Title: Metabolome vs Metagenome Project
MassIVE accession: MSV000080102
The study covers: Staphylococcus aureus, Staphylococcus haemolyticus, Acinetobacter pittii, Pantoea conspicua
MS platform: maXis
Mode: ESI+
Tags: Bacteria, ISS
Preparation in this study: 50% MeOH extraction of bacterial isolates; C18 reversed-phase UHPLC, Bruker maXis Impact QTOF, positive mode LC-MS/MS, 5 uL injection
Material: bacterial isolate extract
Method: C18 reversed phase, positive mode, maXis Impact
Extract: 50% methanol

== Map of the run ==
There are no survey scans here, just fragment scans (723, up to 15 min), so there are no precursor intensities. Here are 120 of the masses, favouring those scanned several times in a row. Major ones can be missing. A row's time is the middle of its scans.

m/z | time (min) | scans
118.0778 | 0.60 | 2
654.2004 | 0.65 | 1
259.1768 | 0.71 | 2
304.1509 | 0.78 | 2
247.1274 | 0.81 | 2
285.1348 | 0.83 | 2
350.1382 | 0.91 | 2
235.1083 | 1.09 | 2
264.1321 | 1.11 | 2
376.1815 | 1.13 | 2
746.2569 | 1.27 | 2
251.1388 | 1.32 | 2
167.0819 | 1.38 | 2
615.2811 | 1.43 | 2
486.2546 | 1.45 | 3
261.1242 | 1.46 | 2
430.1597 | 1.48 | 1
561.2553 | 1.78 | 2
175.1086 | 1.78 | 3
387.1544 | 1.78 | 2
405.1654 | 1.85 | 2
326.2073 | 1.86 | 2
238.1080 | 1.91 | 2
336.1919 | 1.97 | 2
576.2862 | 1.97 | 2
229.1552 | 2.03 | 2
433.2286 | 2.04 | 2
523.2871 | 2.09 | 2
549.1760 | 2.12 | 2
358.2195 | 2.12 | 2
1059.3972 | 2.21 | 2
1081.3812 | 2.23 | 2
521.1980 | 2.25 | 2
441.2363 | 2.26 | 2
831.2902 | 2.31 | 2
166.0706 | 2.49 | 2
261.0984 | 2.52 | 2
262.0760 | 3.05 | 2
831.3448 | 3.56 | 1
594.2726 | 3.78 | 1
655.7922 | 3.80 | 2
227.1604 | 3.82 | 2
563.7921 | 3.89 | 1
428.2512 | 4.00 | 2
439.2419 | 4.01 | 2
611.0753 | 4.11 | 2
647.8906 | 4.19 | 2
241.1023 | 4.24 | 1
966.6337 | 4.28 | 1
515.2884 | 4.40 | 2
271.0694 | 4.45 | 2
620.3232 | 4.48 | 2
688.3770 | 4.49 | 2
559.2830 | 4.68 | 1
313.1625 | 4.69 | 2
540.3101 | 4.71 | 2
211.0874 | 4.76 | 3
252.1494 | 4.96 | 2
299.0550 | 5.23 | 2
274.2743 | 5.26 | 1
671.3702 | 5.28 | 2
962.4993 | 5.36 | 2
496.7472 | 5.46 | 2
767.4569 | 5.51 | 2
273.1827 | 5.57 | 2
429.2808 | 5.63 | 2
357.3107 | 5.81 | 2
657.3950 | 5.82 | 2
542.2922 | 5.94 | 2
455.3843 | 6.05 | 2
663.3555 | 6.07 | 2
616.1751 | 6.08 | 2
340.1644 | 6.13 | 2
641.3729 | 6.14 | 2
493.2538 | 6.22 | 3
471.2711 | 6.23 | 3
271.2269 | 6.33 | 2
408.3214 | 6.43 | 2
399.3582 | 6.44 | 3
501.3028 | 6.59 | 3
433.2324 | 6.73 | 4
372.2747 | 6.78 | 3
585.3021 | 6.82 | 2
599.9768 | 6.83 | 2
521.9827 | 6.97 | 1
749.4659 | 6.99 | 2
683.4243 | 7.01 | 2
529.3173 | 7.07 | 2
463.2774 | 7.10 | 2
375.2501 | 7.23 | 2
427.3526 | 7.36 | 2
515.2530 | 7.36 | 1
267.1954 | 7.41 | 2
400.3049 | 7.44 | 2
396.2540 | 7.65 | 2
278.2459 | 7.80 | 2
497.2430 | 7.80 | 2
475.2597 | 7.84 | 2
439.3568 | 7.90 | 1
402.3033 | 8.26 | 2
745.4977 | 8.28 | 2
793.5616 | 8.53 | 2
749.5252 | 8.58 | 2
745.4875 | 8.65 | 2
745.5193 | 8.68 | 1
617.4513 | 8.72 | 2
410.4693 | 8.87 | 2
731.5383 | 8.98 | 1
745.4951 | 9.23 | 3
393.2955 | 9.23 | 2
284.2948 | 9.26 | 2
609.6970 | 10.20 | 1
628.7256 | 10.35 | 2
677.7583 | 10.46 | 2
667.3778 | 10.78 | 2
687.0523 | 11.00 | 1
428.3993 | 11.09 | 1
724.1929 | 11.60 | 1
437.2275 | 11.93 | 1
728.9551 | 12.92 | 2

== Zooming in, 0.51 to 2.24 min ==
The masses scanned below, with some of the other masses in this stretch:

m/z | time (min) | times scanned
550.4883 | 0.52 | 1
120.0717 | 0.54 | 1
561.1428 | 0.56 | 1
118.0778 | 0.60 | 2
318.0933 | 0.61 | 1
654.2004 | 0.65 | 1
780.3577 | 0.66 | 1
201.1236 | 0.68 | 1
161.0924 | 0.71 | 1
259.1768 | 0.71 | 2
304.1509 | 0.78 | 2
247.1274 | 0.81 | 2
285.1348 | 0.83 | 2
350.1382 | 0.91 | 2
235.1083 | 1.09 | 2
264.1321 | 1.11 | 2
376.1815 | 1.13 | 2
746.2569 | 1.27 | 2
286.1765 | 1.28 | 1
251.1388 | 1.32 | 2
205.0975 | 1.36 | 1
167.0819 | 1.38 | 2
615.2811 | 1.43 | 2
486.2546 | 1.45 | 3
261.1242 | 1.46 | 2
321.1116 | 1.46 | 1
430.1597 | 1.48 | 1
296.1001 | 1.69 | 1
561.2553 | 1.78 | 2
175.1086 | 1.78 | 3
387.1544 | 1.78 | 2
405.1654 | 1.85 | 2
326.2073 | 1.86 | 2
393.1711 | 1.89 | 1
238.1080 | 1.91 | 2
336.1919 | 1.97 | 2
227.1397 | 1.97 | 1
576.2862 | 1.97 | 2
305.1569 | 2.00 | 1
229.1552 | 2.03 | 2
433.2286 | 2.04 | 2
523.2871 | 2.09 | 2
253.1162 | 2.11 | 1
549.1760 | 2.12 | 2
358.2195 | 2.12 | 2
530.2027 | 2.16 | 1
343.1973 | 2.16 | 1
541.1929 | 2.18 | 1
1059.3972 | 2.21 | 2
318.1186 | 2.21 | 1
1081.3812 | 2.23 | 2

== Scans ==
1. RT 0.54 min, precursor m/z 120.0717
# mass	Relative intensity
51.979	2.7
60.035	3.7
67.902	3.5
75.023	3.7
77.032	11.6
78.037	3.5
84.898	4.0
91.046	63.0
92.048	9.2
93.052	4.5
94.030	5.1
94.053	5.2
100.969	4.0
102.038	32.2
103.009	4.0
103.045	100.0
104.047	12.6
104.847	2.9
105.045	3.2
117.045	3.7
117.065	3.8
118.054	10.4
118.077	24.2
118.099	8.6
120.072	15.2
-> Precursor loses NH3 to 103.045.

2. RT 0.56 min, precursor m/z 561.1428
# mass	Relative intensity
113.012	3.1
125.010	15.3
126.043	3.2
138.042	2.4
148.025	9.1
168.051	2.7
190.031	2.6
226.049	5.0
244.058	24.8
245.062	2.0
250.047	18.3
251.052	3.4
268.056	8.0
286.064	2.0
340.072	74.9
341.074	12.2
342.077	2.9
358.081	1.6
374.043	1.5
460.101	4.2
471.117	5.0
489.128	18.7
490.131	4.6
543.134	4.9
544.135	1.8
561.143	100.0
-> Tentative formulas, best first: C17H30N4O15P+ 0.17.

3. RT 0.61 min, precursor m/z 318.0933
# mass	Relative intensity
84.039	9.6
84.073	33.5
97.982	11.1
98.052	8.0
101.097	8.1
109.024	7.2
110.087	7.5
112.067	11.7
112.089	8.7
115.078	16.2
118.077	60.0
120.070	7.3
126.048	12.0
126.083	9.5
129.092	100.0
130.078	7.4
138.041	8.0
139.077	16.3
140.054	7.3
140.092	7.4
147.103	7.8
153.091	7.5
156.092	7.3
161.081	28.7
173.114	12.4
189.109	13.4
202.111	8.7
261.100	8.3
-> By mass alone: 140.092 C5H10N5+.

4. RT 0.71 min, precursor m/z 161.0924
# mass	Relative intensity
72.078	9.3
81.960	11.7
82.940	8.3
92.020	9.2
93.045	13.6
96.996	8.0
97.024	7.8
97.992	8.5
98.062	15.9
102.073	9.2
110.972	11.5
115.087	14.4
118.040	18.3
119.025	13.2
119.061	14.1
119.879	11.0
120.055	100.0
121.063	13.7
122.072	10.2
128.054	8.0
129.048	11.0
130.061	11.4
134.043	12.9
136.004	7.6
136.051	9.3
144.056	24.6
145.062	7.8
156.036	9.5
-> Precursor loses CH2O2 to 115.087. By mass alone: 120.055 C6H6N3+, 115.087 C5H11N2O+.

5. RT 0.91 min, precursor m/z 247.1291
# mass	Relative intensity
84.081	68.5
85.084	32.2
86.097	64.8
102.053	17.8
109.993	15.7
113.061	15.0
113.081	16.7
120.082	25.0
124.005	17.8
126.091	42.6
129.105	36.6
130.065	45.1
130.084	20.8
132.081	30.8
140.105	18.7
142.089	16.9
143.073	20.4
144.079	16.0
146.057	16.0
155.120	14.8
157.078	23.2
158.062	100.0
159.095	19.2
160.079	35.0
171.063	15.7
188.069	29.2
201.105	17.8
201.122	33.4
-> Composition C10H19N2O5+; not identified further. A better scan would help confirm this. Much of the strong signal is not assigned to this ion.

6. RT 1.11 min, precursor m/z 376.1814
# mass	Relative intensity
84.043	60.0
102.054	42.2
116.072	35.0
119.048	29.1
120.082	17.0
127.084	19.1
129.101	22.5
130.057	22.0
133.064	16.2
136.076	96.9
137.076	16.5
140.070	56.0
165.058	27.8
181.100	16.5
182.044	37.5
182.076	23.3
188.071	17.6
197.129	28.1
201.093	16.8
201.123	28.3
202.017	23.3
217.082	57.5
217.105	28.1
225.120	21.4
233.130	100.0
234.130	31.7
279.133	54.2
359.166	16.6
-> By mass alone: 136.076 C8H10NO+, 102.054 C4H8NO2+.

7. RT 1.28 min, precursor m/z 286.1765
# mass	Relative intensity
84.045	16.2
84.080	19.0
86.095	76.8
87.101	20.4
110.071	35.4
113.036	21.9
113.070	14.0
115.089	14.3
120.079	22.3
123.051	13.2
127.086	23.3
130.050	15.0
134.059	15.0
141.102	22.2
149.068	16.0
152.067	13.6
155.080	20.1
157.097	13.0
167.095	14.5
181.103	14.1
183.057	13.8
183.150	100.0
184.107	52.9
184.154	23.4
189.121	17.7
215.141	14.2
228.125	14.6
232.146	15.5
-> Precursor loses 3 H2O to 232.146. By mass alone: 130.050 C5H8NO3+, 110.071 C5H8N3+, 84.080 C5H10N+, 84.045 C4H6NO+.

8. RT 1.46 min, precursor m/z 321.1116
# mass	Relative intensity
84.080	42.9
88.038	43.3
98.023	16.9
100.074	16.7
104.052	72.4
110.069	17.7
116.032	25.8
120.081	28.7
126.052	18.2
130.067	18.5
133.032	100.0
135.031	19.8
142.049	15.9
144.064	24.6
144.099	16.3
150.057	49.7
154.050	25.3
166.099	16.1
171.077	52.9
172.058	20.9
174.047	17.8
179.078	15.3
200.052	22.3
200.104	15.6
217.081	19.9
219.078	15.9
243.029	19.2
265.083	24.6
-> Tentative composition C12H21N2O6S+. Estimated probability 0.60.
Peak assignments: 84.080 C5H10N+; 98.023 C4H4NO2+; 120.081 C8H10N+; 133.032 C5H9O2S+; 135.031 C7H5NO2+•; 142.049 C6H8NO3+; 154.050 C7H8NO3+; 166.099 C10H14O2+•; 171.077 C7H11N2O3+; 217.081 C8H13N2O5+; 219.078 C8H15N2O3S+; 265.083 C9H17N2O5S+ (loss of C3H4O)

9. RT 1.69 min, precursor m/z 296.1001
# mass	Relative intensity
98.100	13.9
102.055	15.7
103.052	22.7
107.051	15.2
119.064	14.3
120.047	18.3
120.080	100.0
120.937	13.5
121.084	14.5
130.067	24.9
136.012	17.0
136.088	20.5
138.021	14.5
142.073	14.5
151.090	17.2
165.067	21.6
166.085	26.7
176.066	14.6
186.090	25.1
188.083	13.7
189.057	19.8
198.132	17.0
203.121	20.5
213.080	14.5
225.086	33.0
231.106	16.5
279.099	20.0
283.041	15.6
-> Tentative composition C14H15N3NaO3+. Another ion of the same compound would help confirm this.

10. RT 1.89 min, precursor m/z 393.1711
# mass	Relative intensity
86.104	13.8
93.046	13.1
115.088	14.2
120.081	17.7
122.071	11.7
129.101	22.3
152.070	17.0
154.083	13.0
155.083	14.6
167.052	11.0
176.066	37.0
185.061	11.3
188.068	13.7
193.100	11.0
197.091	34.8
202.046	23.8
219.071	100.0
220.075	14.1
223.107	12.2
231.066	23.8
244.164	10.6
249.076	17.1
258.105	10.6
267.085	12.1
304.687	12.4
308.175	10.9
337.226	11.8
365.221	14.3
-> By mass alone: 122.071 C6H8N3+, 120.081 C8H10N+.

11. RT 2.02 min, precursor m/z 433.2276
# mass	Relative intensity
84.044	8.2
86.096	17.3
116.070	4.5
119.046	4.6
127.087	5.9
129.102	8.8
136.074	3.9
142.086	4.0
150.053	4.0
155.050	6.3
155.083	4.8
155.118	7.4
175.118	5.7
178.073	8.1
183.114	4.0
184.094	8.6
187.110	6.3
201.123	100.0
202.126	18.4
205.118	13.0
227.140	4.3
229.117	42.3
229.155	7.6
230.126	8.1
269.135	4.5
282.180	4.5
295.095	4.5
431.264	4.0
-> By mass alone: 155.118 C8H15N2O+, 127.087 C6H11N2O+, 86.096 C5H12N+, 84.044 C4H6NO+.

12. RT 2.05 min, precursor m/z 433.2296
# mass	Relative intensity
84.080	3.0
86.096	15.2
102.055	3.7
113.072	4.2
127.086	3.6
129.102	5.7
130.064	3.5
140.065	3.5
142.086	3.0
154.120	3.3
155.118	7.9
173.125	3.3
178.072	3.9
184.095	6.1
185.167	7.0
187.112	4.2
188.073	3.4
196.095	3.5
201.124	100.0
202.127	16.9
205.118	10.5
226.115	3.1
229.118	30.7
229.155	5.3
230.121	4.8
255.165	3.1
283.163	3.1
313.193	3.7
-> Tentative composition C18H33N4O8+. Estimated probability 0.59.
Peak assignments: 86.096 C5H12N+; 113.072 C5H9N2O+; 129.102 C6H13N2O+; 155.118 C8H15N2O+; 187.112 C13H15O+; 201.124 C9H17N2O3+; 205.118 C8H17N2O4+; 229.118 C10H17N2O4+; 229.155 C11H21N2O3+

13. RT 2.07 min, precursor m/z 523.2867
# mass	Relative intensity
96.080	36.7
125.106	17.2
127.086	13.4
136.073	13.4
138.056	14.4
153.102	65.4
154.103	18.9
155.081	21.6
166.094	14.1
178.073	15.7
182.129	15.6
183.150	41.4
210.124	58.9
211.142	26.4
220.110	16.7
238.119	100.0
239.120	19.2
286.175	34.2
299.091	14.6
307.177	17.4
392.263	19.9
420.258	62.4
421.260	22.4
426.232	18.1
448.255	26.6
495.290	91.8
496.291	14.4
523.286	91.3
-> Precursor loses CO to 495.290, C2H5NO2 to 448.255. By mass alone: 153.102 C8H13N2O+, 138.056 C7H8NO2+, 96.080 C6H10N+.

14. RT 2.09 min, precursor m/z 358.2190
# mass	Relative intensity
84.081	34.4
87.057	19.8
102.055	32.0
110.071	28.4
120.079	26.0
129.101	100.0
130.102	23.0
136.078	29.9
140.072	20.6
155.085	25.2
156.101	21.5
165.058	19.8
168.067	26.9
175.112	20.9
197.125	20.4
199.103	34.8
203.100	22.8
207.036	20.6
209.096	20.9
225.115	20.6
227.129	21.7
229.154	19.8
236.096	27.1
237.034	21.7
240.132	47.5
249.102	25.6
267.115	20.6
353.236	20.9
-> By mass alone: 155.085 C12H11+, 110.071 C5H8N3+, 102.055 C4H8NO2+, 84.081 C5H10N+.

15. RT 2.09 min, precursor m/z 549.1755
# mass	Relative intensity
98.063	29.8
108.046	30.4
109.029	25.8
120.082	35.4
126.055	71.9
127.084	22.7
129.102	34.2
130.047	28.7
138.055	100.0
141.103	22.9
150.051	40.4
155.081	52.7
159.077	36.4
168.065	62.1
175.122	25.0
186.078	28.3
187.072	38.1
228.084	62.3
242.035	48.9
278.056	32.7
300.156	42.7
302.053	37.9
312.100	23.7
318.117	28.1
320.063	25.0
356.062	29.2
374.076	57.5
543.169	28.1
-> By mass alone: 141.103 C7H13N2O+, 120.082 C8H10N+, 109.029 C6H5O2+.

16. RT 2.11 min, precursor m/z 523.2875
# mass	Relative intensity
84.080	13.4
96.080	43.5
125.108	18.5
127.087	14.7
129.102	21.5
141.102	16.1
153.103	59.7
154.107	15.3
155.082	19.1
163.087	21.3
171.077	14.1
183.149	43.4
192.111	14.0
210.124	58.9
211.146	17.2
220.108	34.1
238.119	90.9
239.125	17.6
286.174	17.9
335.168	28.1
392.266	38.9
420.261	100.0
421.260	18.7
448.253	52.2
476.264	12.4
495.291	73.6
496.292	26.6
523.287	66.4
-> Precursor loses CO to 495.291, C2H5NO2 to 448.253. By mass alone: 153.103 C8H13N2O+, 129.102 C6H13N2O+, 127.087 C6H11N2O+, 125.108 C7H13N2+, 96.080 C6H10N+, 84.080 C5H10N+.

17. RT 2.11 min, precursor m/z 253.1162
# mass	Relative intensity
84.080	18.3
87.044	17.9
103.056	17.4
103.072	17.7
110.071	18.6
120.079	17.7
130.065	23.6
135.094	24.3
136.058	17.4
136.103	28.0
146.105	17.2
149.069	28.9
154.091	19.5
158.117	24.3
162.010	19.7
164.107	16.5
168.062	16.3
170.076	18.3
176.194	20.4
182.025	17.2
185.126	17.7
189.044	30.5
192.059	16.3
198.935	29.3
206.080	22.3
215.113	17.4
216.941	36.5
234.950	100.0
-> By mass alone: 87.044 C4H7O2+.

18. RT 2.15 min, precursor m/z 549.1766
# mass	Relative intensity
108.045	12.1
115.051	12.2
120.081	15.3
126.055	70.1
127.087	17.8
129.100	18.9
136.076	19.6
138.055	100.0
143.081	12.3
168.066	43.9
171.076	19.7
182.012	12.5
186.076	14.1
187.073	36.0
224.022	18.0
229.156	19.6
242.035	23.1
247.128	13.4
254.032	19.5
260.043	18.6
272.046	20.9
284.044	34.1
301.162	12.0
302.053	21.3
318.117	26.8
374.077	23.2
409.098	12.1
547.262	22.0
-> By mass alone: 168.066 C8H10NO3+, 143.081 C6H11N2O2+, 138.055 C7H8NO2+, 127.087 C6H11N2O+, 126.055 C6H8NO2+, 120.081 C8H10N+, 108.045 C6H6NO+.

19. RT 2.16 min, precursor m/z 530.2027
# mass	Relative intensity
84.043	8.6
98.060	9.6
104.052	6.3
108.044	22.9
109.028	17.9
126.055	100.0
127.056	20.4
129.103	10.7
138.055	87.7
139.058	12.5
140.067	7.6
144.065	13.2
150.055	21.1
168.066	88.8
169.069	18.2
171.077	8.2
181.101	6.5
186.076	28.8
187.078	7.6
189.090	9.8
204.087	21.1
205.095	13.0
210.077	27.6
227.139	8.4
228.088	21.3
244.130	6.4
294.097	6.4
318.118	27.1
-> By mass alone: 168.066 C8H10NO3+, 144.065 C6H10NO3+, 138.055 C7H8NO2+, 129.103 C6H13N2O+, 84.043 C4H6NO+.

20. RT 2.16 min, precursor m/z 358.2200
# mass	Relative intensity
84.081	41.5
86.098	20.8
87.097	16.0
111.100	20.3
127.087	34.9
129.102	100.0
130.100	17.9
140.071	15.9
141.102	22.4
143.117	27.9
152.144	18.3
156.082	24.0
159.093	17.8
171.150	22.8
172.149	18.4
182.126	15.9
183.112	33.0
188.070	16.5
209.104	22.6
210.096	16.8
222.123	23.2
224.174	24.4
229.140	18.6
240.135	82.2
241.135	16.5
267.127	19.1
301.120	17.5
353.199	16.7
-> By mass alone: 152.144 C10H18N+, 140.071 C7H10NO2+, 127.087 C6H11N2O+, 84.081 C5H10N+.

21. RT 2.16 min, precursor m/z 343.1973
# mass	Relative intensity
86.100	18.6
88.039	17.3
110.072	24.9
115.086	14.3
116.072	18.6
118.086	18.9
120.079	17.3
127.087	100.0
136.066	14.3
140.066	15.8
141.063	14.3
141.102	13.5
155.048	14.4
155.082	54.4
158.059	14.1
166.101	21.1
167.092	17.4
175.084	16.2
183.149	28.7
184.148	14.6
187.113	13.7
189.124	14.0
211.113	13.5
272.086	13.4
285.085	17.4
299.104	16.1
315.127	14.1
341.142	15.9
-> Tentative composition C15H27N4O5+. Estimated probability 0.57.
Peak assignments: 88.039 C3H6NO2+; 110.072 C5H8N3+; 115.086 C5H11N2O+; 118.086 C5H12NO2+; 127.087 C6H11N2O+; 141.102 C7H13N2O+; 155.048 C11H7O+; 155.082 C7H11N2O2+; 158.059 C10H8NO+; 167.092 C7H11N4O+; 183.149 C10H19N2O+; 189.124 C8H17N2O3+

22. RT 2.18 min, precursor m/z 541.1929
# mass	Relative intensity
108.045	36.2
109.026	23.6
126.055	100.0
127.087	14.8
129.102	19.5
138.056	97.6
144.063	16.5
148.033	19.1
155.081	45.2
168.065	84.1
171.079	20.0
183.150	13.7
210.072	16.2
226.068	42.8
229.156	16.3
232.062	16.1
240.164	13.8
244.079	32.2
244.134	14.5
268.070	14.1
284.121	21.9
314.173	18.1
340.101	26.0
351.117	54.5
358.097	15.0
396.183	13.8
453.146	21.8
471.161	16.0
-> By mass alone: 138.056 C7H8NO2+, 127.087 C6H11N2O+.

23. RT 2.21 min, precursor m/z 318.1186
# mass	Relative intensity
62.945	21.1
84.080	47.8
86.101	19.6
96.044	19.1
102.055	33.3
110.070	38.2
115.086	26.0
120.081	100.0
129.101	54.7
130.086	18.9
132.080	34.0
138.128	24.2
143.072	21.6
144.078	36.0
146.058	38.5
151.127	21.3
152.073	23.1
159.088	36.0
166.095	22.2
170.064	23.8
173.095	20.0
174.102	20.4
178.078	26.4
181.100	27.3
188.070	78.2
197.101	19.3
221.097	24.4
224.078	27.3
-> By mass alone: 130.086 C6H12NO2+, 120.081 C8H10N+, 115.086 C5H11N2O+, 102.055 C4H8NO2+, 84.080 C5H10N+.

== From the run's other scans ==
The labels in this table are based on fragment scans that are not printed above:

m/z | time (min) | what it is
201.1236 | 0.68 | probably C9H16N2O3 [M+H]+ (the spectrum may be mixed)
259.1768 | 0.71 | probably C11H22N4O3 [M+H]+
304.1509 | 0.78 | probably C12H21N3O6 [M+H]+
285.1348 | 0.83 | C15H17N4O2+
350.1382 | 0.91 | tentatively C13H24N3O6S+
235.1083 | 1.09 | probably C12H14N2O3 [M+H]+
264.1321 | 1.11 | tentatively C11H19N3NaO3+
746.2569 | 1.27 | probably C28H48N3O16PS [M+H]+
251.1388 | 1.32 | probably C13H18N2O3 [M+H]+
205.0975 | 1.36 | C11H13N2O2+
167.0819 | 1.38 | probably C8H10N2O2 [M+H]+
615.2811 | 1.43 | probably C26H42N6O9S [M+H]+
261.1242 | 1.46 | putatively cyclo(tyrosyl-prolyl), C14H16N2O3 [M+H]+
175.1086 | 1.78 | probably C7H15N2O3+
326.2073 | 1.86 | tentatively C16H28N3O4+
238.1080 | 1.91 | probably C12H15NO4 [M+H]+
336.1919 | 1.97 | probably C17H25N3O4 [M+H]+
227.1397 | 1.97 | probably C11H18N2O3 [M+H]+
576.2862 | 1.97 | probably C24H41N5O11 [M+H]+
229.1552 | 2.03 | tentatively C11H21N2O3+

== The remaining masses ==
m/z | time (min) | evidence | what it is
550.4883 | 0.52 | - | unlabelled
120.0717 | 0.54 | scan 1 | unlabelled
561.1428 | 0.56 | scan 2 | unlabelled
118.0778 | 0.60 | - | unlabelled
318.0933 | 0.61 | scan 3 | unlabelled
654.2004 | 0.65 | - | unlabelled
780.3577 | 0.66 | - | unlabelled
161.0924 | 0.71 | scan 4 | unlabelled
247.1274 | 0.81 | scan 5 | probably C10H19N2O5+ (the spectrum may be mixed)
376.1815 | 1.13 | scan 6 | unlabelled
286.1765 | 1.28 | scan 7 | unlabelled
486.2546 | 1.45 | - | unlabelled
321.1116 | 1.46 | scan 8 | tentatively C12H21N2O6S+
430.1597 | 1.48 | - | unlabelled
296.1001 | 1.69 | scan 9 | tentatively C14H15N3NaO3+
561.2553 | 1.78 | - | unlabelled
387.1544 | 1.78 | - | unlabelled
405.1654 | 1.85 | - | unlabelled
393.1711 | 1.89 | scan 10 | unlabelled
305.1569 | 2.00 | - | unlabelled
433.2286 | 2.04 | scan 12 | tentatively C18H33N4O8+
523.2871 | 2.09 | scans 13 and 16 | unlabelled
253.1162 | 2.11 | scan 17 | unlabelled
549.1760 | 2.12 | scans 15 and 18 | unlabelled
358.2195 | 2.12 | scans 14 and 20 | unlabelled
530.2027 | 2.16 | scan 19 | unlabelled
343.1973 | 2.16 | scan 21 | tentatively C15H27N4O5+
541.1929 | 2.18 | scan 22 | unlabelled
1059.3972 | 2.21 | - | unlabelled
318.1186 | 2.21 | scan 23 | unlabelled
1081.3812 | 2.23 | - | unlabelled